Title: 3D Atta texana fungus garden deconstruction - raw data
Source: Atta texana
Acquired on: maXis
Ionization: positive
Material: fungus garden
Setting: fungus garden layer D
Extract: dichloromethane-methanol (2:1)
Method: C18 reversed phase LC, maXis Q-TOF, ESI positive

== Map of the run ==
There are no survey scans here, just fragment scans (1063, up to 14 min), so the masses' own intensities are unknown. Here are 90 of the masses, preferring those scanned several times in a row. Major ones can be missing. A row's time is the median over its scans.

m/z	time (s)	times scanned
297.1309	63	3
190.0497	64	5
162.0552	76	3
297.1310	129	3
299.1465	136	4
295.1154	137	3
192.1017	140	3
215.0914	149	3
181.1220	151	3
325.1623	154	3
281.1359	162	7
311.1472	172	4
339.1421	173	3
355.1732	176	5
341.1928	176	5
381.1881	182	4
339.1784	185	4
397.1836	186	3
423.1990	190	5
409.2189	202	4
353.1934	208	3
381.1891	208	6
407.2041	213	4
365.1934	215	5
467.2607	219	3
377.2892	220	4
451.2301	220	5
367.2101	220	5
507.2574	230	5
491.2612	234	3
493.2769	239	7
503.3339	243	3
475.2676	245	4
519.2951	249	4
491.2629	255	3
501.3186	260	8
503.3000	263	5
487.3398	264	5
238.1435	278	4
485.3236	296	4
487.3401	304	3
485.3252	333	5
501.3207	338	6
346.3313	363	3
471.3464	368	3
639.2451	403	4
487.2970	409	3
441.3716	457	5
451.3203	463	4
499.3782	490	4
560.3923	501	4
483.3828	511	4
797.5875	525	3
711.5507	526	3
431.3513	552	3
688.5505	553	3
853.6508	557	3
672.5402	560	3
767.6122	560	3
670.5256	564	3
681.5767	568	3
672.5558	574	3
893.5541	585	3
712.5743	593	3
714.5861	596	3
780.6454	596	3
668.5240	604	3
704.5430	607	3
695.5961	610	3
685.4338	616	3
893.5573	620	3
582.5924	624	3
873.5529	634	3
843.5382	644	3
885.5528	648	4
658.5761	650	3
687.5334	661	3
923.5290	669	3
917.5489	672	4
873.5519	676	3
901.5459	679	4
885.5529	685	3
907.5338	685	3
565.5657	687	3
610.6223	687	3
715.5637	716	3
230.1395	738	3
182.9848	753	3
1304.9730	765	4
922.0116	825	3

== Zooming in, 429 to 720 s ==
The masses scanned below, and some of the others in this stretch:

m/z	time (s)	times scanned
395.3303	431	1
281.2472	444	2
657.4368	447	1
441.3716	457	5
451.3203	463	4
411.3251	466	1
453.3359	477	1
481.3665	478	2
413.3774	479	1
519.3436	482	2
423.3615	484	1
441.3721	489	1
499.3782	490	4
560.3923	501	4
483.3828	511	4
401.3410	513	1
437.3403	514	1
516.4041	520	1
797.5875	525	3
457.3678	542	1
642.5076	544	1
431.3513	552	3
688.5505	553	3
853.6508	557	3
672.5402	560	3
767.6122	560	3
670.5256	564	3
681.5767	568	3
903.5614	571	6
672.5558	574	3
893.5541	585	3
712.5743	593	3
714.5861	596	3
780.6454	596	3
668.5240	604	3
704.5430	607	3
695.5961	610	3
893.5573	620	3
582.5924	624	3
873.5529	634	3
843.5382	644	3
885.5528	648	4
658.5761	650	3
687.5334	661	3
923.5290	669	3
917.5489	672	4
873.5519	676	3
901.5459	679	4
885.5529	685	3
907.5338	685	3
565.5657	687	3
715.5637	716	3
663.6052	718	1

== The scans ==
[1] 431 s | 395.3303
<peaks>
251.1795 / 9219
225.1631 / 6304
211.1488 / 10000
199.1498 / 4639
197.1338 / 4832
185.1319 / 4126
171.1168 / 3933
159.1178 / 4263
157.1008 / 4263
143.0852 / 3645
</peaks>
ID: The ion is C28H43O+. (p = 1.00). Likely class: Steroids and steroid derivatives.
Fragment ions: 143.0852 = C11H11+ | 157.1008 = C12H13+ | 171.1168 = C13H15+ | 185.1319 = C14H17+ | 211.1488 = C16H19+ | 225.1631 = C17H21+ | 251.1795 = C19H23+

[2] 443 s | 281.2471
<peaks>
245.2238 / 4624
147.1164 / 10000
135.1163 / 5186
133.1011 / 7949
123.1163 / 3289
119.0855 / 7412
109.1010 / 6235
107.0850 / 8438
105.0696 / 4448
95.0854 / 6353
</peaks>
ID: The ion is C18H33O2+. (p = 1.00).
Fragment ions: 95.0854 = C7H11+ | 105.0696 = C8H9+ | 107.0850 = C8H11+ | 109.1010 = C8H13+ | 119.0855 = C9H11+ | 123.1163 = C9H15+ | 133.1011 = C10H13+ | 135.1163 = C10H15+ | 147.1164 = C11H15+

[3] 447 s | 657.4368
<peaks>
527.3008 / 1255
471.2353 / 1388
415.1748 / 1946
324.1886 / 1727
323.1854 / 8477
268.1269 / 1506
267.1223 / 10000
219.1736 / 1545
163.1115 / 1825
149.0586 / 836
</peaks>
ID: [M+H]+ of C39H60O8; best candidate, uncertain: CC(C)(C)c1cc(CCC(=O)OCC(CO)(CO)COC(=O)CCc2cc(C(C)(C)C)c(O)c(C(C)(C)C)c2)cc(C(C)(C)C)c1O. (p = 0.65). Likely class: Benzene and substituted derivatives.
Fragment ions: 149.0586 = C9H9O2+ | 163.1115 = C11H15O+ | 219.1736 = C15H23O+ | 267.1223 = C14H19O5+ | 323.1854 = C18H27O5+ | 415.1748 = C23H27O7+ | 471.2353 = C27H35O7+ | 527.3008 = C31H43O7+
Possible structures for C39H60O8 [M+H]+ (probability): CC(C)(C)c1cc(CCC(=O)OCC(CO)(CO)COC(=O)CCc2cc(C(C)(C)C)c(O)c(C(C)(C)C)c2)cc(C(C)(C)C)c1O 65% | CC(C)(C)c1cc(CCC(=O)OCC(C)(COC(=O)CCc2cc(C(C)(C)C)c(O)c(C(C)(C)C)c2)C(O)O)cc(C(C)(C)C)c1O 7% | something else 28%

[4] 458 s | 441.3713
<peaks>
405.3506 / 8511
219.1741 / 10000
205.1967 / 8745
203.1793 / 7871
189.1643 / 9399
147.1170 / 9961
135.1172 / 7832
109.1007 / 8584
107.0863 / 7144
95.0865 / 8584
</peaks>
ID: The ion is C30H49O2+. (p = 1.00).
Fragment ions: 107.0863 = C8H11+ | 109.1007 = C8H13+ | 135.1172 = C10H15+ | 147.1170 = C11H15+ | 189.1643 = C14H21+ | 203.1793 = C15H23+ | 219.1741 = C15H23O+ | 405.3506 = C30H45+ (loss of 2 H2O)

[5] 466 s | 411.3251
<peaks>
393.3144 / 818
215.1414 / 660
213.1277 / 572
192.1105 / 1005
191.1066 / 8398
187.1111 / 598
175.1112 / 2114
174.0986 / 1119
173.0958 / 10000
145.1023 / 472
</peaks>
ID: Likely formula C28H42O2 ([M+H]+, ion C28H43O2+). (p = 0.97). Likely class: Steroids and steroid derivatives.
Fragment ions: 173.0958 = C12H13O+ | 175.1112 = C12H15O+ | 187.1111 = C13H15O+ | 191.1066 = C12H15O2+ | 213.1277 = C15H17O+ | 393.3144 = C28H41O+ (loss of H2O)
Possible structures (probability): C=C(CCC(C)C1CCC2C3=C(CCC21C)C1(C)CCC(O)CC1=CC3=O)C(C)C as [M+H]+ (in silico) 18% | Ergosterol peroxide, CC(C)C(C)C=CC(C)C1CCC2C1(C)CCC1C23C=CC2(CC(O)CCC12C)OO3 as [M+H-H2O]+ 13% | something else 69%

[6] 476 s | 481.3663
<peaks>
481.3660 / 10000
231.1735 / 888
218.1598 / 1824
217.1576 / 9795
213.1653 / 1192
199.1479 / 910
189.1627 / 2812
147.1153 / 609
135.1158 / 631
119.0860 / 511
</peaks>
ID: The ion is C32H49O3+. (p = 0.93).
Fragment ions: 119.0860 = C9H11+ | 135.1158 = C10H15+ | 189.1627 = C14H21+ | 199.1479 = C15H19+ | 217.1576 = C15H21O+ | 231.1735 = C16H23O+ | 481.3660 = C32H49O3+ precursor

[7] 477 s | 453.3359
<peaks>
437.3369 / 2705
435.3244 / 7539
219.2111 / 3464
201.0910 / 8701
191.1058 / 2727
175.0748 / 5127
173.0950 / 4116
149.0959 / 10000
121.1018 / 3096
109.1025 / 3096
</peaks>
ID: Likely formula C30H44O3 ([M+H]+, ion C30H45O3+). (p = 0.93).
Fragment ions: 121.1018 = C9H13+ | 149.0959 = C10H13O+ | 173.0950 = C12H13O+ | 175.0748 = C11H11O2+ | 191.1058 = C12H15O2+ | 201.0910 = C13H13O2+ | 219.2111 = C16H27+ | 435.3244 = C30H43O2+ (loss of H2O)

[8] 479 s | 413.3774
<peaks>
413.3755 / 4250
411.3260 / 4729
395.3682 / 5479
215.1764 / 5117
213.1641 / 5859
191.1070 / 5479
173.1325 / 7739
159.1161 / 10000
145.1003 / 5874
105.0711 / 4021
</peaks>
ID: The ion is C29H49O+. (p = 0.99). Likely class: Steroids and steroid derivatives.
Fragment ions: 145.1003 = C11H13+ | 159.1161 = C12H15+ | 173.1325 = C13H17+ | 213.1641 = C16H21+ | 395.3682 = C29H47+ (loss of H2O) | 413.3755 = C29H49O+ precursor

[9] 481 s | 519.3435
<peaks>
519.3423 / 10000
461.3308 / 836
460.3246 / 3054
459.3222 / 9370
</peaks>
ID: The ion is C32H48NaO4+. Another ion of the same compound would help confirm this. (p = 0.97).
Fragment ions: 459.3222 = C30H44NaO2+ (loss of C2H4O2) | 519.3423 = C32H48NaO4+ precursor

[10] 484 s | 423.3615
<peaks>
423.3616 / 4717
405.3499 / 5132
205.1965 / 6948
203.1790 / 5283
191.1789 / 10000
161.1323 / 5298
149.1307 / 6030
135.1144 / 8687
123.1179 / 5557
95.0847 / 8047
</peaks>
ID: The ion is C30H47O+.

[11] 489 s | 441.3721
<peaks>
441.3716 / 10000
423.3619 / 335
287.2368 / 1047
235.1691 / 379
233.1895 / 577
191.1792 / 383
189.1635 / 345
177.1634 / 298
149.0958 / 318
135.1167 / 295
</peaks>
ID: [M+H]+ of C30H48O2. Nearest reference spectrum 11-oxo-alpha-amyrin, CC1CCC2(C)CCC3(C)C(=CC(=O)C4C5(C)CCC(O)C(C)(C)C5CCC43C)C2C1C; the fit is partial, so an isomer is as likely. Belongs to Lipids and lipid-like molecules > Prenol lipids.
Fragment ions: 135.1167 = C10H15+ | 149.0958 = C10H13O+ | 177.1634 = C13H21+ | 189.1635 = C14H21+ | 191.1792 = C14H23+ | 233.1895 = C16H25O+ | 235.1691 = C15H23O2+ | 287.2368 = C20H31O+ | 423.3619 = C30H47O+ (loss of H2O) | 441.3716 = C30H49O2+ precursor

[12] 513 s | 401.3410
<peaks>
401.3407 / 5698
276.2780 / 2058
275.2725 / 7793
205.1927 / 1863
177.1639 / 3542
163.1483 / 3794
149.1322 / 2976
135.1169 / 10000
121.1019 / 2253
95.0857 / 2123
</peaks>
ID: The ion is C27H45O2+. (p = 0.99).
Fragment ions: 95.0857 = C7H11+ | 121.1019 = C9H13+ | 135.1169 = C10H15+ | 149.1322 = C11H17+ | 163.1483 = C12H19+ | 177.1639 = C13H21+ | 275.2725 = C20H35+ | 401.3407 = C27H45O2+ precursor

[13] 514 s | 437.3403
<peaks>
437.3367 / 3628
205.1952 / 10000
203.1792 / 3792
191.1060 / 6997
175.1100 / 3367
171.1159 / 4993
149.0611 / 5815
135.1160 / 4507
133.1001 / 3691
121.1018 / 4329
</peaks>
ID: The ion is C30H45O2+. (p = 0.99).
Fragment ions: 121.1018 = C9H13+ | 133.1001 = C10H13+ | 135.1160 = C10H15+ | 171.1159 = C13H15+ | 191.1060 = C12H15O2+ | 203.1792 = C15H23+ | 205.1952 = C15H25+ | 437.3367 = C30H45O2+ precursor

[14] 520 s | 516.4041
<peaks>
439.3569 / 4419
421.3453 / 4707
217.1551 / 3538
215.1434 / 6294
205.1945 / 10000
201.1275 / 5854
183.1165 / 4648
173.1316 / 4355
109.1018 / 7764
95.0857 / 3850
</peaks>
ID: Likely formula C32H50O4 ([M+NH4]+, ion C32H54NO4+). (p = 0.96).
Fragment ions: 95.0857 = C7H11+ | 109.1018 = C8H13+ | 173.1316 = C13H17+ | 183.1165 = C14H15+ | 201.1275 = C14H17O+ | 205.1945 = C15H25+ | 215.1434 = C15H19O+ | 421.3453 = C30H45O+ | 439.3569 = C30H47O2+ (loss of C2H7NO2)

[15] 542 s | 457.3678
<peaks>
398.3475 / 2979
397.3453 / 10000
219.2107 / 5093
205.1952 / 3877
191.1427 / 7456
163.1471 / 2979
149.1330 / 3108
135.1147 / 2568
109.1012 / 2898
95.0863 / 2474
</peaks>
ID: The ion is C30H49O3+. (p = 1.00).
Fragment ions: 95.0863 = C7H11+ | 109.1012 = C8H13+ | 149.1330 = C11H17+ | 163.1471 = C12H19+ | 191.1427 = C13H19O+ | 205.1952 = C15H25+ | 219.2107 = C16H27+ | 397.3453 = C28H45O+ (loss of C2H4O2)

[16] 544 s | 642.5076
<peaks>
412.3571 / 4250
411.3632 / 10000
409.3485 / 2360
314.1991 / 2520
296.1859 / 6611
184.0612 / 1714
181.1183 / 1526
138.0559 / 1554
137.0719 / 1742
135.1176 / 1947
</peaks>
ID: Tentative composition C40H68NO5+. (p = 0.58).
Fragment ions: 135.1176 = C10H15+ | 184.0612 = C8H10NO4+ | 296.1859 = C16H26NO4+ | 411.3632 = C29H47O+ | 412.3571 = C28H46NO+

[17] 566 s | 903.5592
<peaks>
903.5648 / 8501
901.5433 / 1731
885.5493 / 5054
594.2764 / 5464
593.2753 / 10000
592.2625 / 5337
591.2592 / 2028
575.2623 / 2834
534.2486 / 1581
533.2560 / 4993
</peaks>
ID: Likely formula C55H74N4O7 ([M+H]+, ion C55H75N4O7+). (p = 0.92). Likely class: Tetrapyrroles and derivatives.
Fragment ions: 533.2560 = C33H33N4O3+ | 534.2486 = C31H36NO7+ | 591.2592 = C35H35N4O5+ | 593.2753 = C35H37N4O5+ | 885.5493 = C55H73N4O6+ (loss of H2O) | 903.5648 = C55H75N4O7+ precursor

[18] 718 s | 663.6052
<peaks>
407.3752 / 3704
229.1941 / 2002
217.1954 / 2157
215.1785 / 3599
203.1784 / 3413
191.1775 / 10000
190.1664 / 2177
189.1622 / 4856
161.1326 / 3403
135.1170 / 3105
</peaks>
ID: The ion is C46H79O2+.

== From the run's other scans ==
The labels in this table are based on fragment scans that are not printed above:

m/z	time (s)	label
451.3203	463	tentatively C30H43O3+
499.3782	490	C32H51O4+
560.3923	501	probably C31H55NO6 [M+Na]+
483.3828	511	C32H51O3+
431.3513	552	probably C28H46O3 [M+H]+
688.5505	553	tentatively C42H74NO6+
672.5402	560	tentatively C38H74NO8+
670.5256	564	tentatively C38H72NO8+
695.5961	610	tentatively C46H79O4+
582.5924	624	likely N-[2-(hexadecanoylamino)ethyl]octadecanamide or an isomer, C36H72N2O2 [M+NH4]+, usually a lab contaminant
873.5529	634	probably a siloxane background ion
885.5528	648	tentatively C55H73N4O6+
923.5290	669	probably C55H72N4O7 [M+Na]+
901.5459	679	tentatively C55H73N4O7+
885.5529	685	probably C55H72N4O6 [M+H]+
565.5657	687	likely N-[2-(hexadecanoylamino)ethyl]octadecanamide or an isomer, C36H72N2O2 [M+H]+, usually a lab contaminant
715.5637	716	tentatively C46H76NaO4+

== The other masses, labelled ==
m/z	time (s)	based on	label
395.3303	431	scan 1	C28H43O+
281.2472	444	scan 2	C18H33O2+
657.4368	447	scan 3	tentatively CC(C)(C)c1cc(CCC(=O)OCC(CO)(CO)COC(=O)CCc2cc(C(C)(C)C)c(O)c(C(C)(C)C)c2)cc(C(C)(C)C)c1O, C39H60O8 [M+H]+, usually a lab contaminant
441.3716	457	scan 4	C30H49O2+
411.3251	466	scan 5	probably C28H42O2 [M+H]+
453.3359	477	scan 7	probably C30H44O3 [M+H]+
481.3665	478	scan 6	C32H49O3+
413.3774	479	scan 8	C29H49O+
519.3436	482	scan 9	probably C32H48NaO4+
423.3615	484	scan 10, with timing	probably [M+H-H2O]+ of the molecule that gives 441.3721 (tentatively 11-oxo-alpha-amyrin or an isomer)
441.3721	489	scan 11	tentatively 11-oxo-alpha-amyrin or an isomer, C30H48O2 [M+H]+
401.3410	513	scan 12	C27H45O2+
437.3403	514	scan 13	C30H45O2+
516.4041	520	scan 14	probably C32H50O4 [M+NH4]+
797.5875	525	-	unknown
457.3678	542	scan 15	C30H49O3+
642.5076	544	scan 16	tentatively C40H68NO5+
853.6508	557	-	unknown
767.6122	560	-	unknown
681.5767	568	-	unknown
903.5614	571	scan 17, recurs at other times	probably C55H74N4O7 [M+H]+ (perhaps background, or a peak's tail)
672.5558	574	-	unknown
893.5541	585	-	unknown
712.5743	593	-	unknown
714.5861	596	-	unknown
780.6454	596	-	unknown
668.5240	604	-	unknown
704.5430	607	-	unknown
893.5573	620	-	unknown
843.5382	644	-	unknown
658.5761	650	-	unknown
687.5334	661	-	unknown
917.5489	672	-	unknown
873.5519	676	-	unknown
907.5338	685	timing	probably [M+Na]+ of the molecule that gives 885.5529 (C55H72N4O6)
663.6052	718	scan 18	probably C46H79O2+

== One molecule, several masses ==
- At 489 s, 2 masses probably come from one molecule, tentatively 11-oxo-alpha-amyrin or an isomer (C30H48O2): 441.3721 [M+H]+ and 423.3615 [M+H-H2O]+.
- At 685 s, 2 masses probably come from one molecule, C55H72N4O6: 885.5529 [M+H]+ and 907.5338 [M+Na]+.